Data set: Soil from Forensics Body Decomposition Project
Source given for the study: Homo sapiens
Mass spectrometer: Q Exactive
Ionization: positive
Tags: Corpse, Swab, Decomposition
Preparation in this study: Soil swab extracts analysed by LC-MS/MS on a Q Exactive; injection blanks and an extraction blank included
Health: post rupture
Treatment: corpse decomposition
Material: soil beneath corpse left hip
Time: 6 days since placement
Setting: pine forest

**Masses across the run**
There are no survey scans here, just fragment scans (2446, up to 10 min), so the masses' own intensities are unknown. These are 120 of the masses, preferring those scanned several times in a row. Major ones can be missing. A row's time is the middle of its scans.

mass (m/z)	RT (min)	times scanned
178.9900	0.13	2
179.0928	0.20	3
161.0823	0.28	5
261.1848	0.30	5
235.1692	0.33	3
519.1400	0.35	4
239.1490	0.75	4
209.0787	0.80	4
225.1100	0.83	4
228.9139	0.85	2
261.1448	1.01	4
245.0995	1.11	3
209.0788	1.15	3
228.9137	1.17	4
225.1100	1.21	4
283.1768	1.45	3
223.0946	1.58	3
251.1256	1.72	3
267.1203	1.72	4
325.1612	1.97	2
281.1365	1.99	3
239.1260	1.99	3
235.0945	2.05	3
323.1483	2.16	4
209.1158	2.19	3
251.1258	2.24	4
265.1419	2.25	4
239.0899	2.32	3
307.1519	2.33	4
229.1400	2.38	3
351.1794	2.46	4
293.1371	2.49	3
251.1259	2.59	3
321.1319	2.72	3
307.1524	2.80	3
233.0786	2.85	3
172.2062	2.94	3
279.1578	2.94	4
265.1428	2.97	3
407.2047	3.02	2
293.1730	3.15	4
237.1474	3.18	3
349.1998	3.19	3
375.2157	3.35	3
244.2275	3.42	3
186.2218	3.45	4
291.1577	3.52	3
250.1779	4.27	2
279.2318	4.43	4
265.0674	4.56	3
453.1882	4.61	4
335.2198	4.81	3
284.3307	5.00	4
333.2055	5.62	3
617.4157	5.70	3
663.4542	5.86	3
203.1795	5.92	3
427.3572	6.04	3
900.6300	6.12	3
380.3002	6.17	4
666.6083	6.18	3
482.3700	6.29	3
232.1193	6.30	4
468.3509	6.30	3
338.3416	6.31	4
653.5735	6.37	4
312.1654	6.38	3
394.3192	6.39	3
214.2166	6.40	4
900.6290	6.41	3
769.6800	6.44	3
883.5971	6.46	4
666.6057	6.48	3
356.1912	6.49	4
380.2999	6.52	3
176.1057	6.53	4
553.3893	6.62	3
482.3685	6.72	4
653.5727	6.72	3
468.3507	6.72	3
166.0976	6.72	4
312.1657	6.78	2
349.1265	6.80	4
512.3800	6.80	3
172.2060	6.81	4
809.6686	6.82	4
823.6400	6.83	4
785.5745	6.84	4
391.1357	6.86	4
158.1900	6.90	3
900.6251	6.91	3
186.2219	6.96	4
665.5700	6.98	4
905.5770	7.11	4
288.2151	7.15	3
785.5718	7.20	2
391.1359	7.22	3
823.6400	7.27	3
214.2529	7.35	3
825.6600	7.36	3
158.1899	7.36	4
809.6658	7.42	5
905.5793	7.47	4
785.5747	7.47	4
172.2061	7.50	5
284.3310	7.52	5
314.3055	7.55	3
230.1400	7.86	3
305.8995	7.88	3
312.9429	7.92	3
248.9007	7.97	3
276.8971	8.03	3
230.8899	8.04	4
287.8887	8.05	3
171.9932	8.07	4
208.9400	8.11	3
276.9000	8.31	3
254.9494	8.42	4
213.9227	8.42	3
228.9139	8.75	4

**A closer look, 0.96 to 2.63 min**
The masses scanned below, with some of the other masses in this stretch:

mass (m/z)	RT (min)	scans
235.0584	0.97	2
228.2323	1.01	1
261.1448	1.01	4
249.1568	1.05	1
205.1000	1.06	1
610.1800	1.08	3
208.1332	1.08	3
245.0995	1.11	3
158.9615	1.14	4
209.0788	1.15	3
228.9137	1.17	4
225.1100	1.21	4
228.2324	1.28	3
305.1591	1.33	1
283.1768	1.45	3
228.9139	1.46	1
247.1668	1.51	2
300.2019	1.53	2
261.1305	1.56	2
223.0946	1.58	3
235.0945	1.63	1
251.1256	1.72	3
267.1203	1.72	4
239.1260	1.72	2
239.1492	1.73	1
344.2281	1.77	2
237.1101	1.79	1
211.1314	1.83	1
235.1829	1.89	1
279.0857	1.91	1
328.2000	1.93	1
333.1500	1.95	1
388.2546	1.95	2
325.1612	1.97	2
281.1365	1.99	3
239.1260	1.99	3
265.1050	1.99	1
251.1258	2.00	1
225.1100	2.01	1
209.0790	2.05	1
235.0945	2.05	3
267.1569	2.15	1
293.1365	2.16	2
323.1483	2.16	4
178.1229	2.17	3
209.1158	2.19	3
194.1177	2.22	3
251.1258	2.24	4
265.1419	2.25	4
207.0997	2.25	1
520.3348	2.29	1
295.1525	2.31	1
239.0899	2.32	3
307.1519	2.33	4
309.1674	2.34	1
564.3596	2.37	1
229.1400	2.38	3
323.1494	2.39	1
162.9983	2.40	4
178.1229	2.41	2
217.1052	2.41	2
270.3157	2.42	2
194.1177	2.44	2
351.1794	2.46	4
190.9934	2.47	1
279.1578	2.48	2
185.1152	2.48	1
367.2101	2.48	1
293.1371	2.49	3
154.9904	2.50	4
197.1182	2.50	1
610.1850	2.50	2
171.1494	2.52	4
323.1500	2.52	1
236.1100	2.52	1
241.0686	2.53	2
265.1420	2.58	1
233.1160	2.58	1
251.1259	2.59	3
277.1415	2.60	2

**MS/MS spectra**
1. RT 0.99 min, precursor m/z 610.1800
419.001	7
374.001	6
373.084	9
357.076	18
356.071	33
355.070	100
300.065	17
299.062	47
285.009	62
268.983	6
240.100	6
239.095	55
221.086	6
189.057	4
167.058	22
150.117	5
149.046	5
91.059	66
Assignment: Likely siloxane background ion.

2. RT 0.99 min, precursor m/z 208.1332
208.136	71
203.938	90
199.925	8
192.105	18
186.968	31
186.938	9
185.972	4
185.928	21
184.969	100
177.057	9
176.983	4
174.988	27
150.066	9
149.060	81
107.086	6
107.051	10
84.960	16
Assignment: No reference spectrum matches. No confident formula. Precursor loses C3H9N to 149.060. Low-mass fragments fit 107.086 C8H11+.

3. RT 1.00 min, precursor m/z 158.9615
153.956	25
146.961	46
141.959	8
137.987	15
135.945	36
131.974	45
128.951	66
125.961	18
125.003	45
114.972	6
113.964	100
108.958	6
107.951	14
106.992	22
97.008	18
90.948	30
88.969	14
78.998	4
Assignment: Likely salt cluster ion.

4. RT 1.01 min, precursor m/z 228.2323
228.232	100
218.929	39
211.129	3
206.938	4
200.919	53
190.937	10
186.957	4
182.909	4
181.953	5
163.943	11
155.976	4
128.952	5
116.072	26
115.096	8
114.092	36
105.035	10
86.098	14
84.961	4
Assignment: Composition C14H30NO+; not identified further.

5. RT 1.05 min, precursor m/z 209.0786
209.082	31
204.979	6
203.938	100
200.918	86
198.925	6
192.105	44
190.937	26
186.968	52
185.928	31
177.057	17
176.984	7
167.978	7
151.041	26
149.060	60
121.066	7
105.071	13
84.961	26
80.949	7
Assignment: Tentative composition C9H14NaO4+. This spectrum alone may not be enough to confirm it. Some main peaks are unassigned, so the spectrum may be mixed.

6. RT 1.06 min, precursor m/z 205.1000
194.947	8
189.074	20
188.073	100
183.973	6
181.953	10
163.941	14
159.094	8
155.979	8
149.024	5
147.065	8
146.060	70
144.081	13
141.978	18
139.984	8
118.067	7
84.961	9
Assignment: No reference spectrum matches. No confident formula. Precursor loses NH3 to 188.073.

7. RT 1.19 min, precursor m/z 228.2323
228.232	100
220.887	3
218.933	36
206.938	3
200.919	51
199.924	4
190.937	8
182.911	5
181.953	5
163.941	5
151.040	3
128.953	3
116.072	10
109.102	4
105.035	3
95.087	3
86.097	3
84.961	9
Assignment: Composition C14H30NO+; not identified further. A better scan would help confirm this.

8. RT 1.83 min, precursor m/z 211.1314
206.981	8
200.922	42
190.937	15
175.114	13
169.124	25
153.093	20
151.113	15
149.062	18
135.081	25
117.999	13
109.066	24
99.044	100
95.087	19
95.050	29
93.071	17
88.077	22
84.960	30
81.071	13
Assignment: Tentative composition C12H19O3+. This spectrum alone may not be enough to confirm it.

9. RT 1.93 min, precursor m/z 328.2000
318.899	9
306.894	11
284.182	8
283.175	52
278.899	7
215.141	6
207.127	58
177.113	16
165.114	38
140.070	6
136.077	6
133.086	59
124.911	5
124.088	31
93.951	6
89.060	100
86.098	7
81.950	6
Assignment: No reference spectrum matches. No confident formula. Low-mass fragments fit 89.060 C4H9O2+, 86.098 C5H12N+.

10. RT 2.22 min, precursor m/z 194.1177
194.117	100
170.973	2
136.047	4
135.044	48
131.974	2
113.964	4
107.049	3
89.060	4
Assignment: Composition C11H16NO2+; not identified further.
Assigned peaks:
  m/z 194.117 C11H16NO2+ precursor
  m/z 135.044 C8H7O2+ (C3H9N lost)
  m/z 107.049 C7H7O+ (C4H9NO lost)

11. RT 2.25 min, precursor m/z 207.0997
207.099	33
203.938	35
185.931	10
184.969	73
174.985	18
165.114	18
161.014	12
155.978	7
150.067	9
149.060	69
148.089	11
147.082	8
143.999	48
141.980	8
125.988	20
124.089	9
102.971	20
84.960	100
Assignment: Composition C10H16NaO3+; not identified further. This ion alone may not settle the call. Some main peaks are unassigned, so the spectrum may be mixed.

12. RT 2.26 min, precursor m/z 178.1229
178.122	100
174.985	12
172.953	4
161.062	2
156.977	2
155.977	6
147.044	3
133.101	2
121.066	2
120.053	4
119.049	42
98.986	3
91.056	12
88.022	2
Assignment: Composition C11H16NO+; not identified further.
Assigned peaks:
  m/z 178.122 C11H16NO+ precursor
  m/z 133.101 C10H13+ (CH3NO lost)
  m/z 119.049 C8H7O+ (C3H9N lost)

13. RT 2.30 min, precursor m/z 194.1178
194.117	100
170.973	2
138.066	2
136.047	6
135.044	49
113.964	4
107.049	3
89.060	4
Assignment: Composition C11H16NO2+; not identified further.
Assigned peaks:
  m/z 194.117 C11H16NO2+ precursor
  m/z 135.044 C8H7O2+ (C3H9N lost)
  m/z 107.049 C7H7O+ (C4H9NO lost)

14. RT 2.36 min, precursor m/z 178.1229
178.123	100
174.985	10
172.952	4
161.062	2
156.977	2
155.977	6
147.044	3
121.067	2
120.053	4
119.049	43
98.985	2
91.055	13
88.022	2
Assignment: Composition C11H16NO+; not identified further.
Assigned peaks:
  m/z 178.123 C11H16NO+ precursor
  m/z 119.049 C8H7O+ (C3H9N lost)
  m/z 91.055 C7H7+ (C4H9NO lost)

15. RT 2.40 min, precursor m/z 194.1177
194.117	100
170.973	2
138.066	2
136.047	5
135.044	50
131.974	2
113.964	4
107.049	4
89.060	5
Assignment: Composition C11H16NO2+; not identified further.
Assigned peaks:
  m/z 194.117 C11H16NO2+ precursor
  m/z 135.044 C8H7O2+ (C3H9N lost)
  m/z 107.049 C7H7O+ (C4H9NO lost)

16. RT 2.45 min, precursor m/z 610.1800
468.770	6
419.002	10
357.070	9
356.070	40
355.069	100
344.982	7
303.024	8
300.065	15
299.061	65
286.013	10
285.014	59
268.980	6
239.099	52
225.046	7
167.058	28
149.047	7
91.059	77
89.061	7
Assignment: Likely siloxane background ion.

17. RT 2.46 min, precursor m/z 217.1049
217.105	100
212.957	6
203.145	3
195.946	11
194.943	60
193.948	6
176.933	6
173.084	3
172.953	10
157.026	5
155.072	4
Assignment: Likely inorganic or metal-containing ion.

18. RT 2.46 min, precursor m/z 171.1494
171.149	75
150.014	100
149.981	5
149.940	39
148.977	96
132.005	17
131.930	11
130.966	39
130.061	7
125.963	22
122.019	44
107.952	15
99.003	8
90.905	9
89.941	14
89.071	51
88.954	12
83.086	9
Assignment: Tentative composition C9H19N2O+. This spectrum alone may not be enough to confirm it. Some main peaks are unassigned, so the spectrum may be mixed.

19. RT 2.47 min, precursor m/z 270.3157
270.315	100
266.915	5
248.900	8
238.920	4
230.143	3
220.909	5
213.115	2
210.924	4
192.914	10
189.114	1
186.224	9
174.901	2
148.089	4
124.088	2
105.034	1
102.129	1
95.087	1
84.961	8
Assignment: Tentative composition C18H40N+. A better scan would help confirm this.

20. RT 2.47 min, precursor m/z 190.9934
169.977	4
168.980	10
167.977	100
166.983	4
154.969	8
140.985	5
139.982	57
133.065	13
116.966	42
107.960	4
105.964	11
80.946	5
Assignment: Likely inorganic or metal-containing ion.

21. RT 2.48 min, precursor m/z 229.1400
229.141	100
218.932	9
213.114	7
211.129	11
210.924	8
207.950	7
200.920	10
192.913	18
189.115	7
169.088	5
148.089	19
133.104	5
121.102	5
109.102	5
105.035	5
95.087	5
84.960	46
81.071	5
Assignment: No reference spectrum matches. No confident formula. Precursor loses H2O to 211.129. Low-mass fragments fit 95.087 C7H11+.

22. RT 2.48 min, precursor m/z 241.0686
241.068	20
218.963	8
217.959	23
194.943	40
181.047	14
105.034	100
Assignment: Tentatively triacetin, CC(=O)OCC(COC(C)=O)OC(C)=O (C9H14O6, [M+Na]+). This ion alone may not settle the call.
Assigned peaks:
  m/z 241.068 C9H14NaO6+ precursor
  m/z 181.047 C7H10NaO4+ (C2H4O2 lost)
  m/z 105.034 C7H5O+

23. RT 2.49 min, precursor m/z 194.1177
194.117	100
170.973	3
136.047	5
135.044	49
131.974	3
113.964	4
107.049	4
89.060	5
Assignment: Composition C11H16NO2+; not identified further.
Assigned peaks:
  m/z 194.117 C11H16NO2+ precursor
  m/z 135.044 C8H7O2+ (C3H9N lost)
  m/z 107.049 C7H7O+ (C4H9NO lost)

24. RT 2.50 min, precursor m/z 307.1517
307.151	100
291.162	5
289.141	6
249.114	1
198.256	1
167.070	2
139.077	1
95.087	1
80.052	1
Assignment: Composition C15H24NaO5+; not identified further.
Assigned peaks:
  m/z 307.151 C15H24NaO5+ precursor
  m/z 289.141 C15H22NaO4+ (H2O lost)
  m/z 167.070 C9H11O3+
  m/z 95.087 C7H11+

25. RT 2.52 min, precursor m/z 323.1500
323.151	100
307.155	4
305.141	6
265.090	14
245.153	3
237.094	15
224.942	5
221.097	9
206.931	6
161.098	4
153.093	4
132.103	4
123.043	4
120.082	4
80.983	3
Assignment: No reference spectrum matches. No confident formula. Precursor loses H2O to 305.141, C6H10O5 to 161.098. Low-mass fragments fit 132.103 C6H14NO2+, 120.082 C8H10N+.

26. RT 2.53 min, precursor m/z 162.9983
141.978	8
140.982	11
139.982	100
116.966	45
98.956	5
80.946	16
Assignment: Likely inorganic or metal-containing ion.

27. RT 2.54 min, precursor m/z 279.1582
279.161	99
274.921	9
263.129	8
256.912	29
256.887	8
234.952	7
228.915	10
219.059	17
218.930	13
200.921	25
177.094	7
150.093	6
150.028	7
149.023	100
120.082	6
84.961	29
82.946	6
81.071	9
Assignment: Likely formula C16H22O4 ([M+H]+, ion C16H23O4+).

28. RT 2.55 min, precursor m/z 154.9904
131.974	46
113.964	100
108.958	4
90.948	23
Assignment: Probably not a sample metabolite as such: iron adduct ion, FeC4H7N2O+.

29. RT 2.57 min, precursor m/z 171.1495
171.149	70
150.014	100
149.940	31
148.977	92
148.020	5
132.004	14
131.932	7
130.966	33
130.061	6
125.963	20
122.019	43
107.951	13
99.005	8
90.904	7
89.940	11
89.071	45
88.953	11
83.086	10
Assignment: Tentative composition C9H19N2O+. This spectrum alone may not be enough to confirm it. Some main peaks are unassigned, so the spectrum may be mixed.

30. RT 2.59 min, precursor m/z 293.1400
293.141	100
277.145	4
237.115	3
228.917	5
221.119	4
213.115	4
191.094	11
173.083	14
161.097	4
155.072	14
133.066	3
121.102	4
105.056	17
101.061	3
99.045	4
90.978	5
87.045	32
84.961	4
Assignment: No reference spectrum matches. No confident formula. Precursor loses C5H8O4 to 161.097. Low-mass fragments fit 121.102 C9H13+, 99.045 C5H7O2+, 87.045 C4H7O2+.

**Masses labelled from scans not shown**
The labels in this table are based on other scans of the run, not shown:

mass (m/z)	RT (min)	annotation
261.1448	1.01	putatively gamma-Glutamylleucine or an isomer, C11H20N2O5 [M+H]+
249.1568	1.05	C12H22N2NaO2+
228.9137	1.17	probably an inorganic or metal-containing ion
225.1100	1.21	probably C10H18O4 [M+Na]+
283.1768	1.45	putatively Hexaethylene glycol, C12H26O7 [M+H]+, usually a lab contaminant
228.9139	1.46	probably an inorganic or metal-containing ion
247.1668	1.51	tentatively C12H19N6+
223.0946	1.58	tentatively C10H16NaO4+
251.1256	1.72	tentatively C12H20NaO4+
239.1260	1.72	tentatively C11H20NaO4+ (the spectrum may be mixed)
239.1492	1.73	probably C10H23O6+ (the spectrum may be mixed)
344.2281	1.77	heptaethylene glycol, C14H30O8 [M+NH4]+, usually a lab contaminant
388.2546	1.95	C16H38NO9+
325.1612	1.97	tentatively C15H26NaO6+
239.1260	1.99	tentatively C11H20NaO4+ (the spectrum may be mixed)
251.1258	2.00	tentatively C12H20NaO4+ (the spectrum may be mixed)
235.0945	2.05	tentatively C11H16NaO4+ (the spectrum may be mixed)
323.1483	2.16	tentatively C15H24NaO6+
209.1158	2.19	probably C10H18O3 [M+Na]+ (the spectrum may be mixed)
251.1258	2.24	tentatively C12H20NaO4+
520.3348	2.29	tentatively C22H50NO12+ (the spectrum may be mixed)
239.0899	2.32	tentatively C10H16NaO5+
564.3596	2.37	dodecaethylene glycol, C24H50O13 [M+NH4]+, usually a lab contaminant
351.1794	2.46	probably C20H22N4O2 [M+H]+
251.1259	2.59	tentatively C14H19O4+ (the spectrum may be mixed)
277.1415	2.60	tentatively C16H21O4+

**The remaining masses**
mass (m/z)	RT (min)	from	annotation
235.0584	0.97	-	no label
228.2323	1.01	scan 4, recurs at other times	probably C14H30NO+ (perhaps background, or a peak's tail)
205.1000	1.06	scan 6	no label
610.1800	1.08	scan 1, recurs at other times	probably a siloxane background ion (perhaps background, or a peak's tail)
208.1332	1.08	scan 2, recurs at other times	no label (perhaps background, or a peak's tail)
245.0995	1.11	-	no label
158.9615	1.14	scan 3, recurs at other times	probably a salt cluster ion (perhaps background, or a peak's tail)
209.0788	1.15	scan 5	tentatively C9H14NaO4+ (the spectrum may be mixed)
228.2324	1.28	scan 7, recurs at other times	probably C14H30NO+ (perhaps background, or a peak's tail)
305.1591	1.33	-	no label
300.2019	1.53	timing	probably [M+NH4]+ of the molecule that gives 283.1768 (putatively Hexaethylene glycol), usually a lab contaminant
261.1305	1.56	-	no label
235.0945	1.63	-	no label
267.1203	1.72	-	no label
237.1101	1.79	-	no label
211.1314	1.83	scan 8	tentatively C12H19O3+
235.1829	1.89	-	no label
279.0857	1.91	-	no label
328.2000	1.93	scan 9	no label
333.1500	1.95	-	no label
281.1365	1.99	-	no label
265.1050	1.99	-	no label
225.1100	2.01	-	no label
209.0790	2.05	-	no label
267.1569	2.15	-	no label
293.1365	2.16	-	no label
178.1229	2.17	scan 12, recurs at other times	C11H16NO+ (perhaps background, or a peak's tail)
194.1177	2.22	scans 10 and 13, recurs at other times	C11H16NO2+ (perhaps background, or a peak's tail)
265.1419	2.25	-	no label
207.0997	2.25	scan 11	probably C10H16NaO3+ (the spectrum may be mixed)
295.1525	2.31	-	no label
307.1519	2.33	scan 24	C15H24NaO5+
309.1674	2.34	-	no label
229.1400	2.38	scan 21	no label
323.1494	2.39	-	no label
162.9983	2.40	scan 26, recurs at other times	probably an inorganic or metal-containing ion (perhaps background, or a peak's tail)
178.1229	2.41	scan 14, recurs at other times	C11H16NO+ (perhaps background, or a peak's tail)
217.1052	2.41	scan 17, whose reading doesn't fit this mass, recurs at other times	no label (perhaps background, or a peak's tail)
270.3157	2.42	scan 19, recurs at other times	tentatively C18H40N+ (perhaps background, or a peak's tail)
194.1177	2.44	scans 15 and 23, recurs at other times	C11H16NO2+ (perhaps background, or a peak's tail)
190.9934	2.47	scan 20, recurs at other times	probably an inorganic or metal-containing ion (perhaps background, or a peak's tail)
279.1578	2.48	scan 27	probably C16H22O4 [M+H]+
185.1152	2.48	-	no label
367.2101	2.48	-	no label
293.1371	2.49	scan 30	no label
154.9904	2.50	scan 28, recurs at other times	probably an iron adduct ion (perhaps background, or a peak's tail)
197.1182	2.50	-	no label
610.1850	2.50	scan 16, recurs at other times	probably a siloxane background ion (perhaps background, or a peak's tail)
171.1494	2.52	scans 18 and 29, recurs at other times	tentatively C9H19N2O+ (the spectrum may be mixed) (perhaps background, or a peak's tail)
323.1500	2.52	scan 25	no label
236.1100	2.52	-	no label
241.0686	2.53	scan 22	tentatively triacetin, C9H14O6 [M+Na]+
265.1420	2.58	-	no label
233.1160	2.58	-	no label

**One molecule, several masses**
- At 1.45 min, 2 masses probably come from one molecule, putatively Hexaethylene glycol (C12H26O7), usually a lab contaminant: 283.1768 [M+H]+ and 300.2019 [M+NH4]+.